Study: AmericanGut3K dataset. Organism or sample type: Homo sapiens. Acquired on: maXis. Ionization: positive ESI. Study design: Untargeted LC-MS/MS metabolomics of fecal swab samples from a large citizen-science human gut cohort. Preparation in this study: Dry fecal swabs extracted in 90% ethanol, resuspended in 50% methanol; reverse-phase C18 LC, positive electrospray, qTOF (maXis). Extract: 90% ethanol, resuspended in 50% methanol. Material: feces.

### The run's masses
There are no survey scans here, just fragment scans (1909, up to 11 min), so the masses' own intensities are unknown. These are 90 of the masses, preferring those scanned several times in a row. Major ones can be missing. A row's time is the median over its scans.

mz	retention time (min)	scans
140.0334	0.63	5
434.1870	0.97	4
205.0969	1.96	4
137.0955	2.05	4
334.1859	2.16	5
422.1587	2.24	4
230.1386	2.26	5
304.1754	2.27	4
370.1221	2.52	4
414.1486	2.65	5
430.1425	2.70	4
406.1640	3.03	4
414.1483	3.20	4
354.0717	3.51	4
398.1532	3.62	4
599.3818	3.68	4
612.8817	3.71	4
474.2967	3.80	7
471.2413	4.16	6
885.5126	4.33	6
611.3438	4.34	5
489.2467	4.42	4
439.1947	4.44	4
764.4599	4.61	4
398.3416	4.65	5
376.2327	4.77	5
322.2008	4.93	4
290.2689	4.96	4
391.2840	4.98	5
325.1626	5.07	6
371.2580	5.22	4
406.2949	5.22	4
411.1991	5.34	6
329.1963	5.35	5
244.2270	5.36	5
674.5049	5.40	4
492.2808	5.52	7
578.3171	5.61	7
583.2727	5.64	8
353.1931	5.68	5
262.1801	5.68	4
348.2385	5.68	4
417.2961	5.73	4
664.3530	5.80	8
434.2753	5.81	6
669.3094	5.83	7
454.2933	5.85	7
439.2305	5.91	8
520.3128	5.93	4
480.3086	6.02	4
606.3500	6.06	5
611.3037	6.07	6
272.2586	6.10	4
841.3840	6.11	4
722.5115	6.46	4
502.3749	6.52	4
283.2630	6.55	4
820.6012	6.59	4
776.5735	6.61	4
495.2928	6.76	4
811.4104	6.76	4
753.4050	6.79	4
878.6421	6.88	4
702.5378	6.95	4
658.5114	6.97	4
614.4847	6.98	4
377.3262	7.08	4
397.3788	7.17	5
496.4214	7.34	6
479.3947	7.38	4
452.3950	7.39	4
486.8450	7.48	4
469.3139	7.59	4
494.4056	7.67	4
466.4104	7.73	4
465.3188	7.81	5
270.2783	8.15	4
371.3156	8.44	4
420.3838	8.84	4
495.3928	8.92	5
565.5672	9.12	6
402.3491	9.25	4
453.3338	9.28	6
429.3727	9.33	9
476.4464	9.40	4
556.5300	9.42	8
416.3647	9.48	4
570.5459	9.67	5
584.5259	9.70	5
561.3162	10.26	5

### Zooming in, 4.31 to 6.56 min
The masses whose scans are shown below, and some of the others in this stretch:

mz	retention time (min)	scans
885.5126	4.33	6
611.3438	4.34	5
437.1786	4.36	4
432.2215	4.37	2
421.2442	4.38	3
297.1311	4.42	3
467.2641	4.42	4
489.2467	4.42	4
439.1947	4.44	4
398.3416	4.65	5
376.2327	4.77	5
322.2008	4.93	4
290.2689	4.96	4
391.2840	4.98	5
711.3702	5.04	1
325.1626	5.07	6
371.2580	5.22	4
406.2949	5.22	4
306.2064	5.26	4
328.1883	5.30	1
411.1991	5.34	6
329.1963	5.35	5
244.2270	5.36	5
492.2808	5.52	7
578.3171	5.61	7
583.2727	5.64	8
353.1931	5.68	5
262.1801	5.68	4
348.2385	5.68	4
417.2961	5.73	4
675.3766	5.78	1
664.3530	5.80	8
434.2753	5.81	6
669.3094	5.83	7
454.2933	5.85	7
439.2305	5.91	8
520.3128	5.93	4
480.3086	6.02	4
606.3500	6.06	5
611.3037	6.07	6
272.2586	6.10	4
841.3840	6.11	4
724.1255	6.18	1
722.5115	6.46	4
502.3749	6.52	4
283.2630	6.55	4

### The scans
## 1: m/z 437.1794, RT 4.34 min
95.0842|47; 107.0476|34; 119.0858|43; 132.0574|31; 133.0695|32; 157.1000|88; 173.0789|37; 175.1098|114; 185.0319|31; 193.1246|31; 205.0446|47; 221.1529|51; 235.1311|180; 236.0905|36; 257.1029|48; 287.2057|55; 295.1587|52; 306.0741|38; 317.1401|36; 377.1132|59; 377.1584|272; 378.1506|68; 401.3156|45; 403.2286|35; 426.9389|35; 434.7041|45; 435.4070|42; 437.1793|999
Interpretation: Tentative composition C20H30NaO9+. A better scan would help confirm this.

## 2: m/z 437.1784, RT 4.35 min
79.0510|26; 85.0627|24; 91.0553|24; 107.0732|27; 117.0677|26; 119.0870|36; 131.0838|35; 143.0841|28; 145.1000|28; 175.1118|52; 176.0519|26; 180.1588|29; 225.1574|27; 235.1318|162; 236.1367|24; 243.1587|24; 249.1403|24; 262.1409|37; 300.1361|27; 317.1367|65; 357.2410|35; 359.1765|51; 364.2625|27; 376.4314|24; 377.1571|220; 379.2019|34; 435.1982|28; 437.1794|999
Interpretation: Tentative composition C20H30NaO9+. Confidence 0.63.
Peak formulas, by exact mass: 145.1000 C11H13+; 175.1118 C12H15O+; 235.1318 C14H19O3+; 243.1587 C13H23O4+ (C7H7NaO5 lost); 300.1361 C18H20O4+•; 377.1571 C18H26NaO7+ (C2H4O2 lost); 437.1794 precursor

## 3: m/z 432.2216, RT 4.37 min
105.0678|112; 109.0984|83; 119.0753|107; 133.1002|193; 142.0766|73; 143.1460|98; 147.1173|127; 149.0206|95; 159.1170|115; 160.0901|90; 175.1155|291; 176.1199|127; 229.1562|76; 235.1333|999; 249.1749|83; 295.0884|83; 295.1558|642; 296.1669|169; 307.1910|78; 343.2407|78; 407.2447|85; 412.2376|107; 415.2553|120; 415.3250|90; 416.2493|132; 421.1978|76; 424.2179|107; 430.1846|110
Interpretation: The ion is C20H34NO9+. A better scan would help confirm this. Confidence 0.90.
Peak formulas, by exact mass: 133.1002 C10H13+; 147.1173 C11H15+; 159.1170 C12H15+; 235.1333 C14H19O3+ (C6H15NO6 lost); 295.1558 C19H21NO2+•; 307.1910 C18H27O4+ (C2H7NO5 lost)

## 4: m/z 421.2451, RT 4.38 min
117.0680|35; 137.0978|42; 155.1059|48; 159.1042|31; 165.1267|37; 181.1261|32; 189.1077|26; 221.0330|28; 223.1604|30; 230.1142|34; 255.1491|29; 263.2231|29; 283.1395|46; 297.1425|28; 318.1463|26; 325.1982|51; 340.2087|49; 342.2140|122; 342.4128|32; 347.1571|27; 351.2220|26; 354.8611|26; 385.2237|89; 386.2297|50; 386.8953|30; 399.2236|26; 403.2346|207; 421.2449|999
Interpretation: Precursor loses H2O to 403.2346, 2 H2O to 385.2237.

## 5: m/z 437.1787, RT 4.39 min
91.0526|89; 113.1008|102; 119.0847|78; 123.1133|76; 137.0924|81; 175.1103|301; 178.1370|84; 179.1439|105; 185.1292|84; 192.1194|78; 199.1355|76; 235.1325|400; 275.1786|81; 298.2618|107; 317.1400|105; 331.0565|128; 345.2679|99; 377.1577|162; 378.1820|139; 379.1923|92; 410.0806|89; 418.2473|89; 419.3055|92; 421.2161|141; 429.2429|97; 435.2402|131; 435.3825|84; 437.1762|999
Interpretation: Tentative composition C20H30NaO9+.

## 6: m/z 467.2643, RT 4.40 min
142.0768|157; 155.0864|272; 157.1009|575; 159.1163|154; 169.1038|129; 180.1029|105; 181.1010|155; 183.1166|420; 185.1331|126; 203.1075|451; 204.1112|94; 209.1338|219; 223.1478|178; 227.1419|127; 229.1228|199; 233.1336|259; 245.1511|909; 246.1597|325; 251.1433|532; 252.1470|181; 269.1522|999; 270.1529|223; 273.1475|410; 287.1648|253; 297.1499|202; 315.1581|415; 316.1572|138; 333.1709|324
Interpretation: Likely formula C25H38O8 ([M+H]+, ion C25H39O8+). Confidence 0.93.
Peak formulas, by exact mass: 142.0768 C11H10+•; 157.1009 C12H13+; 159.1163 C12H15+; 181.1010 C14H13+; 183.1166 C14H15+; 185.1331 C14H17+; 203.1075 C13H15O2+; 223.1478 C17H19+; 227.1419 C16H19O+; 229.1228 C15H17O2+; 246.1597 C16H22O2+•; 251.1433 C18H19O+; 273.1475 C17H21O3+ (C8H18O5 lost); 287.1648 C18H23O3+ (C7H16O5 lost); 333.1709 C19H25O5+ (C6H14O3 lost)

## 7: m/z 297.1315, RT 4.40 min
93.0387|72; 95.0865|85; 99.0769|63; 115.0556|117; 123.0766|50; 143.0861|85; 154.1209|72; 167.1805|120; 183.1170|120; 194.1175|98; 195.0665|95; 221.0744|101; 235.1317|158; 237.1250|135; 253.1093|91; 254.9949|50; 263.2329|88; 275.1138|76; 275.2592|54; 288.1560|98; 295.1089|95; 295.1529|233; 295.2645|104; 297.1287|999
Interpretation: Tentative composition C13H22NaO6+. A better scan would help confirm this.

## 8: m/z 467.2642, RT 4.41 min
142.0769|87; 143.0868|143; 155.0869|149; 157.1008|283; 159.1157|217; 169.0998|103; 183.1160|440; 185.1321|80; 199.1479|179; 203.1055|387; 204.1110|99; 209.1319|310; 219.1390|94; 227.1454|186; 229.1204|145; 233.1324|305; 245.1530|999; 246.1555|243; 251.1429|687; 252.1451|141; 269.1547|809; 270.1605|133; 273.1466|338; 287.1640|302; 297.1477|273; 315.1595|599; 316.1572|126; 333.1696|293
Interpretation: Likely formula C25H38O8 ([M+H]+, ion C25H39O8+). Confidence 0.94.
Peak formulas, by exact mass: 157.1008 C12H13+; 159.1157 C12H15+; 169.0998 C13H13+; 183.1160 C14H15+; 185.1321 C14H17+; 199.1479 C15H19+; 203.1055 C13H15O2+; 209.1319 C16H17+; 229.1204 C15H17O2+; 233.1324 C18H17+; 245.1530 C16H21O2+; 251.1429 C18H19O+; 273.1466 C17H21O3+ (C8H18O5 lost); 287.1640 C18H23O3+ (C7H16O5 lost); 333.1696 C19H25O5+ (C6H14O3 lost)

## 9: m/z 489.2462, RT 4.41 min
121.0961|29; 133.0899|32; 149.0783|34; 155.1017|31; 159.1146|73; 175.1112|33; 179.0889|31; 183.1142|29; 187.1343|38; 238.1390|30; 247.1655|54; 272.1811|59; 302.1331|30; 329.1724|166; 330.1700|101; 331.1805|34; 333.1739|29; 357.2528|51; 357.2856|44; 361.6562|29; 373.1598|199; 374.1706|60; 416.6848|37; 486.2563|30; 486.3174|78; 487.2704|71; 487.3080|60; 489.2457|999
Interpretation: Comes out with scan 6, and together they fit one molecule, C25H38O8, as [M+H]+ there and [M+Na]+ here. The ion is then C25H38NaO8+.

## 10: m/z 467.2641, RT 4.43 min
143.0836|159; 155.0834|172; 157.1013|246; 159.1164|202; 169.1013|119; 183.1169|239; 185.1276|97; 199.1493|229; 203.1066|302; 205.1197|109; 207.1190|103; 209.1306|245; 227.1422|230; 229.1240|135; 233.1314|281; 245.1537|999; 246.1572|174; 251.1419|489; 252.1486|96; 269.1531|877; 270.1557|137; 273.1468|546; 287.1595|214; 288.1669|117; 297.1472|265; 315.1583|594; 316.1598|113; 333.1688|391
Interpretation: Likely formula C25H38O8 ([M+H]+, ion C25H39O8+). Confidence 0.93.
Peak formulas, by exact mass: 157.1013 C12H13+; 159.1164 C12H15+; 169.1013 C13H13+; 183.1169 C14H15+; 203.1066 C13H15O2+; 227.1422 C16H19O+; 233.1314 C18H17+; 245.1537 C16H21O2+; 251.1419 C18H19O+; 273.1468 C17H21O3+ (C8H18O5 lost); 333.1688 C19H25O5+ (C6H14O3 lost)

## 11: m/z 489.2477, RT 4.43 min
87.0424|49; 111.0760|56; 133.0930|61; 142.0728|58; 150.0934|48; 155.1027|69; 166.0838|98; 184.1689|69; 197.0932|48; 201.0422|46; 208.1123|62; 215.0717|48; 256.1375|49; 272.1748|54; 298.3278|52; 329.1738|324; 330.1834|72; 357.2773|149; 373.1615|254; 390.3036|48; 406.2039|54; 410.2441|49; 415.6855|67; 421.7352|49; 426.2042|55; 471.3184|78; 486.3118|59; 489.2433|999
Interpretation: Elutes with scan 6, and together they fit one molecule, C25H38O8, as [M+H]+ there and [M+Na]+ here. The ion is then C25H38NaO8+.

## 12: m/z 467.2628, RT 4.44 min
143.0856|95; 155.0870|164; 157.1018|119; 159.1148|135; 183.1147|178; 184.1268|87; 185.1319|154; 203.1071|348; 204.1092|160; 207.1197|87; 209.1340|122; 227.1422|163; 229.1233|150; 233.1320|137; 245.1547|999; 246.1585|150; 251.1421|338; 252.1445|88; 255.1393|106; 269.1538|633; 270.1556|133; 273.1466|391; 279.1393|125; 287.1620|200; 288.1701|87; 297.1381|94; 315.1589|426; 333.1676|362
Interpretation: Likely formula C25H38O8 ([M+H]+, ion C25H39O8+). Confidence 0.92.
Peak formulas, by exact mass: 143.0856 C11H11+; 157.1018 C12H13+; 185.1319 C14H17+; 203.1071 C13H15O2+; 227.1422 C16H19O+; 229.1233 C15H17O2+; 233.1320 C18H17+; 245.1547 C16H21O2+; 251.1421 C18H19O+; 273.1466 C17H21O3+ (C8H18O5 lost); 287.1620 C18H23O3+ (C7H16O5 lost); 333.1676 C19H25O5+ (C6H14O3 lost)

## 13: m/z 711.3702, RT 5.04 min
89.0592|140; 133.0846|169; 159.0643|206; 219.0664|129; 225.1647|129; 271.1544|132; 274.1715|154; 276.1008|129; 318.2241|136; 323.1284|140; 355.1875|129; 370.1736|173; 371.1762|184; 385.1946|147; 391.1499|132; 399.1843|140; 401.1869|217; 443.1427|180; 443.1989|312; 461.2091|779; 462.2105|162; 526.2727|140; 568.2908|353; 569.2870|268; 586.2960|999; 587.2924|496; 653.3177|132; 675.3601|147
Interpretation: Fragments with one fitting formula: 89.0592 C4H9O2+.

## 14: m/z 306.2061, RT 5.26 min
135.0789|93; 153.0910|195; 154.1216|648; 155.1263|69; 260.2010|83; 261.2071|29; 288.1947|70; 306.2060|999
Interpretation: Likely formula C18H27NO3 ([M+H]+, ion C18H28NO3+). Confidence 0.95.
Peak formulas, by exact mass: 153.0910 C9H13O2+ (C9H15NO lost); 154.1216 C9H16NO+ (C9H12O2 lost); 260.2010 C17H26NO+ (CH2O2 lost); 288.1947 C18H26NO2+ (H2O lost); 306.2060 precursor

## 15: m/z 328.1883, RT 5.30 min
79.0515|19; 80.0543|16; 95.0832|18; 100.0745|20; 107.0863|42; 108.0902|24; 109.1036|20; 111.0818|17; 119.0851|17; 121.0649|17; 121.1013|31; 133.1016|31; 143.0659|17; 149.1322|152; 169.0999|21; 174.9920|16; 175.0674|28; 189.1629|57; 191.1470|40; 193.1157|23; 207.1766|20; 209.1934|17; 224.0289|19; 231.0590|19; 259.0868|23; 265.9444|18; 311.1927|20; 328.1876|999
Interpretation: Elutes with scan 14, and together they fit one molecule, C18H27NO3, as [M+H]+ there and [M+Na]+ here. That would make the ion C18H27NNaO3+.
Peak formulas, by exact mass: 100.0745 C5H10NO+; 107.0863 C8H11+; 119.0851 C9H11+; 121.0649 C8H9O+; 121.1013 C9H13+; 133.1016 C10H13+ (C8H14NNaO3 lost); 149.1322 C11H17+ (C7H10NNaO3 lost); 169.0999 C13H13+; 189.1629 C14H21+ (C4H6NNaO3 lost); 328.1876 precursor

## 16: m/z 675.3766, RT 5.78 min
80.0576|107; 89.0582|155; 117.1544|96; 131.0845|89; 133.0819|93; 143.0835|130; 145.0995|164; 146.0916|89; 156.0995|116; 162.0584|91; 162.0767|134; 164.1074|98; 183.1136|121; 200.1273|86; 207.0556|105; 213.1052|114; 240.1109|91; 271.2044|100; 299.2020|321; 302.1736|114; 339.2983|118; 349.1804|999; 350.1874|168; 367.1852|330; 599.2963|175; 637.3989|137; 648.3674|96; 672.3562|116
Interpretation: Fragments with one fitting formula: 164.1074 C10H14NO+, 146.0916 C5H12N3O2+, 131.0845 C10H11+.

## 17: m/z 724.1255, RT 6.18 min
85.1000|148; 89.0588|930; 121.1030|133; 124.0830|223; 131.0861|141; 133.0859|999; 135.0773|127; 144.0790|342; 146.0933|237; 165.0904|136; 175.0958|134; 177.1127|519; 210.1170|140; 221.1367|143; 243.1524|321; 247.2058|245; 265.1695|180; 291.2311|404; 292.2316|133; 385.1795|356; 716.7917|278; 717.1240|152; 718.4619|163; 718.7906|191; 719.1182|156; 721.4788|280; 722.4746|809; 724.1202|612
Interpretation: Fragments with one fitting formula: 133.0859 C6H13O3+, 131.0861 C10H11+, 89.0588 C4H9O2+, 85.1000 C6H13+.

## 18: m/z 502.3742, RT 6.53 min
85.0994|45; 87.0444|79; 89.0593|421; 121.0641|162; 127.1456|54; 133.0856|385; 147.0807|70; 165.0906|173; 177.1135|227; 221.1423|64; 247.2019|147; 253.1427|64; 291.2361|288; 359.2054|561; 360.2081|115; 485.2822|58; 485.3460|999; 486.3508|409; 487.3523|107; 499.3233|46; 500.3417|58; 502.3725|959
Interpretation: The ion is C27H52NO7+. Confidence 0.90. Class: Benzene and substituted derivatives.
Peak formulas, by exact mass: 87.0444 C4H7O2+; 121.0641 C8H9O+; 147.0807 C10H11O+; 165.0906 C10H13O2+; 253.1427 C14H21O4+; 359.2054 C18H31O7+ (C9H21N lost); 485.3460 C27H49O7+ (NH3 lost); 502.3725 precursor

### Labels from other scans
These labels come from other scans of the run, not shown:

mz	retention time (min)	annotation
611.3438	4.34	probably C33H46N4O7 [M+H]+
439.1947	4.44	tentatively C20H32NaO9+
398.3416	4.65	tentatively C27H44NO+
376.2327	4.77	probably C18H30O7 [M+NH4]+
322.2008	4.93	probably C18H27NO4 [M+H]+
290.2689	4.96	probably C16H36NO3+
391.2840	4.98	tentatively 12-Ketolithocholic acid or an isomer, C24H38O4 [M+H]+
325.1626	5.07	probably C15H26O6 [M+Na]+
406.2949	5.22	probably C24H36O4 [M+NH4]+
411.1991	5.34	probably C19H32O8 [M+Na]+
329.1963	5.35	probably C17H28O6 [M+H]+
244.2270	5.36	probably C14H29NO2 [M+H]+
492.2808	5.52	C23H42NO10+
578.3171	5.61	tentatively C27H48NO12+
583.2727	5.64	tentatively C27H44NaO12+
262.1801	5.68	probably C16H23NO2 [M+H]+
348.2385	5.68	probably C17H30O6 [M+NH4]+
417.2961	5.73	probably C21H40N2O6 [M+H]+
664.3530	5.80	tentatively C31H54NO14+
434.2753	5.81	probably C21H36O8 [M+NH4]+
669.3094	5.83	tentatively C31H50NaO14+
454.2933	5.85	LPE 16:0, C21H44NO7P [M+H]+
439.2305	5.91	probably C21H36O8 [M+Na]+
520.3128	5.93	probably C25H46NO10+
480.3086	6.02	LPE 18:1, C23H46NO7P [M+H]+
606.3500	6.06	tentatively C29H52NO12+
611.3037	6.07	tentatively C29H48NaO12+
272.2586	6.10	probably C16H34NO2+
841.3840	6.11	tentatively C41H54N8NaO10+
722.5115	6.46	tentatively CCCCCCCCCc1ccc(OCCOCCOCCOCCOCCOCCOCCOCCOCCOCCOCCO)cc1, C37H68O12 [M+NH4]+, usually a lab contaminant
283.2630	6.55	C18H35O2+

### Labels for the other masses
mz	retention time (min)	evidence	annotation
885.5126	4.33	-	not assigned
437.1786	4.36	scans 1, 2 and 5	tentatively C20H30NaO9+
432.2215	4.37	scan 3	probably C20H34NO9+
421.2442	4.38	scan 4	not assigned
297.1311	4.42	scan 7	tentatively C13H22NaO6+
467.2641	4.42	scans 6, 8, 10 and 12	probably C25H38O8 [M+H]+
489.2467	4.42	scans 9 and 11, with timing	probably [M+Na]+ of the molecule that gives 467.2641 (C25H38O8)
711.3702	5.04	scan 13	not assigned
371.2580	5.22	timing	probably [M+H-H2O]+ of the molecule that gives 406.2949 (C24H36O4)
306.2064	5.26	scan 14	probably C18H27NO3 [M+H]+
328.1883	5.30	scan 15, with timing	probably [M+Na]+ of the molecule that gives 306.2064 (C18H27NO3)
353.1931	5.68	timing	probably [M+Na]+ of the molecule that gives 348.2385 (C17H30O6)
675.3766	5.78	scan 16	not assigned
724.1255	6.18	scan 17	not assigned
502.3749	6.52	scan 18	C27H52NO7+, in a PEG-type series, so probably a contaminant

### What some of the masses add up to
- At 4.42 min, 2 masses probably come from one molecule, C25H38O8: 467.2641 [M+H]+ and 489.2467 [M+Na]+.
- At 5.22 min, 2 masses probably come from one molecule, C24H36O4: 406.2949 [M+NH4]+ and 371.2580 [M+H-H2O]+.
- At 5.26 min, 2 masses probably come from one molecule, C18H27NO3: 306.2064 [M+H]+ and 328.1883 [M+Na]+.
- At 5.68 min, 2 masses probably come from one molecule, C17H30O6: 348.2385 [M+NH4]+ and 353.1931 [M+Na]+.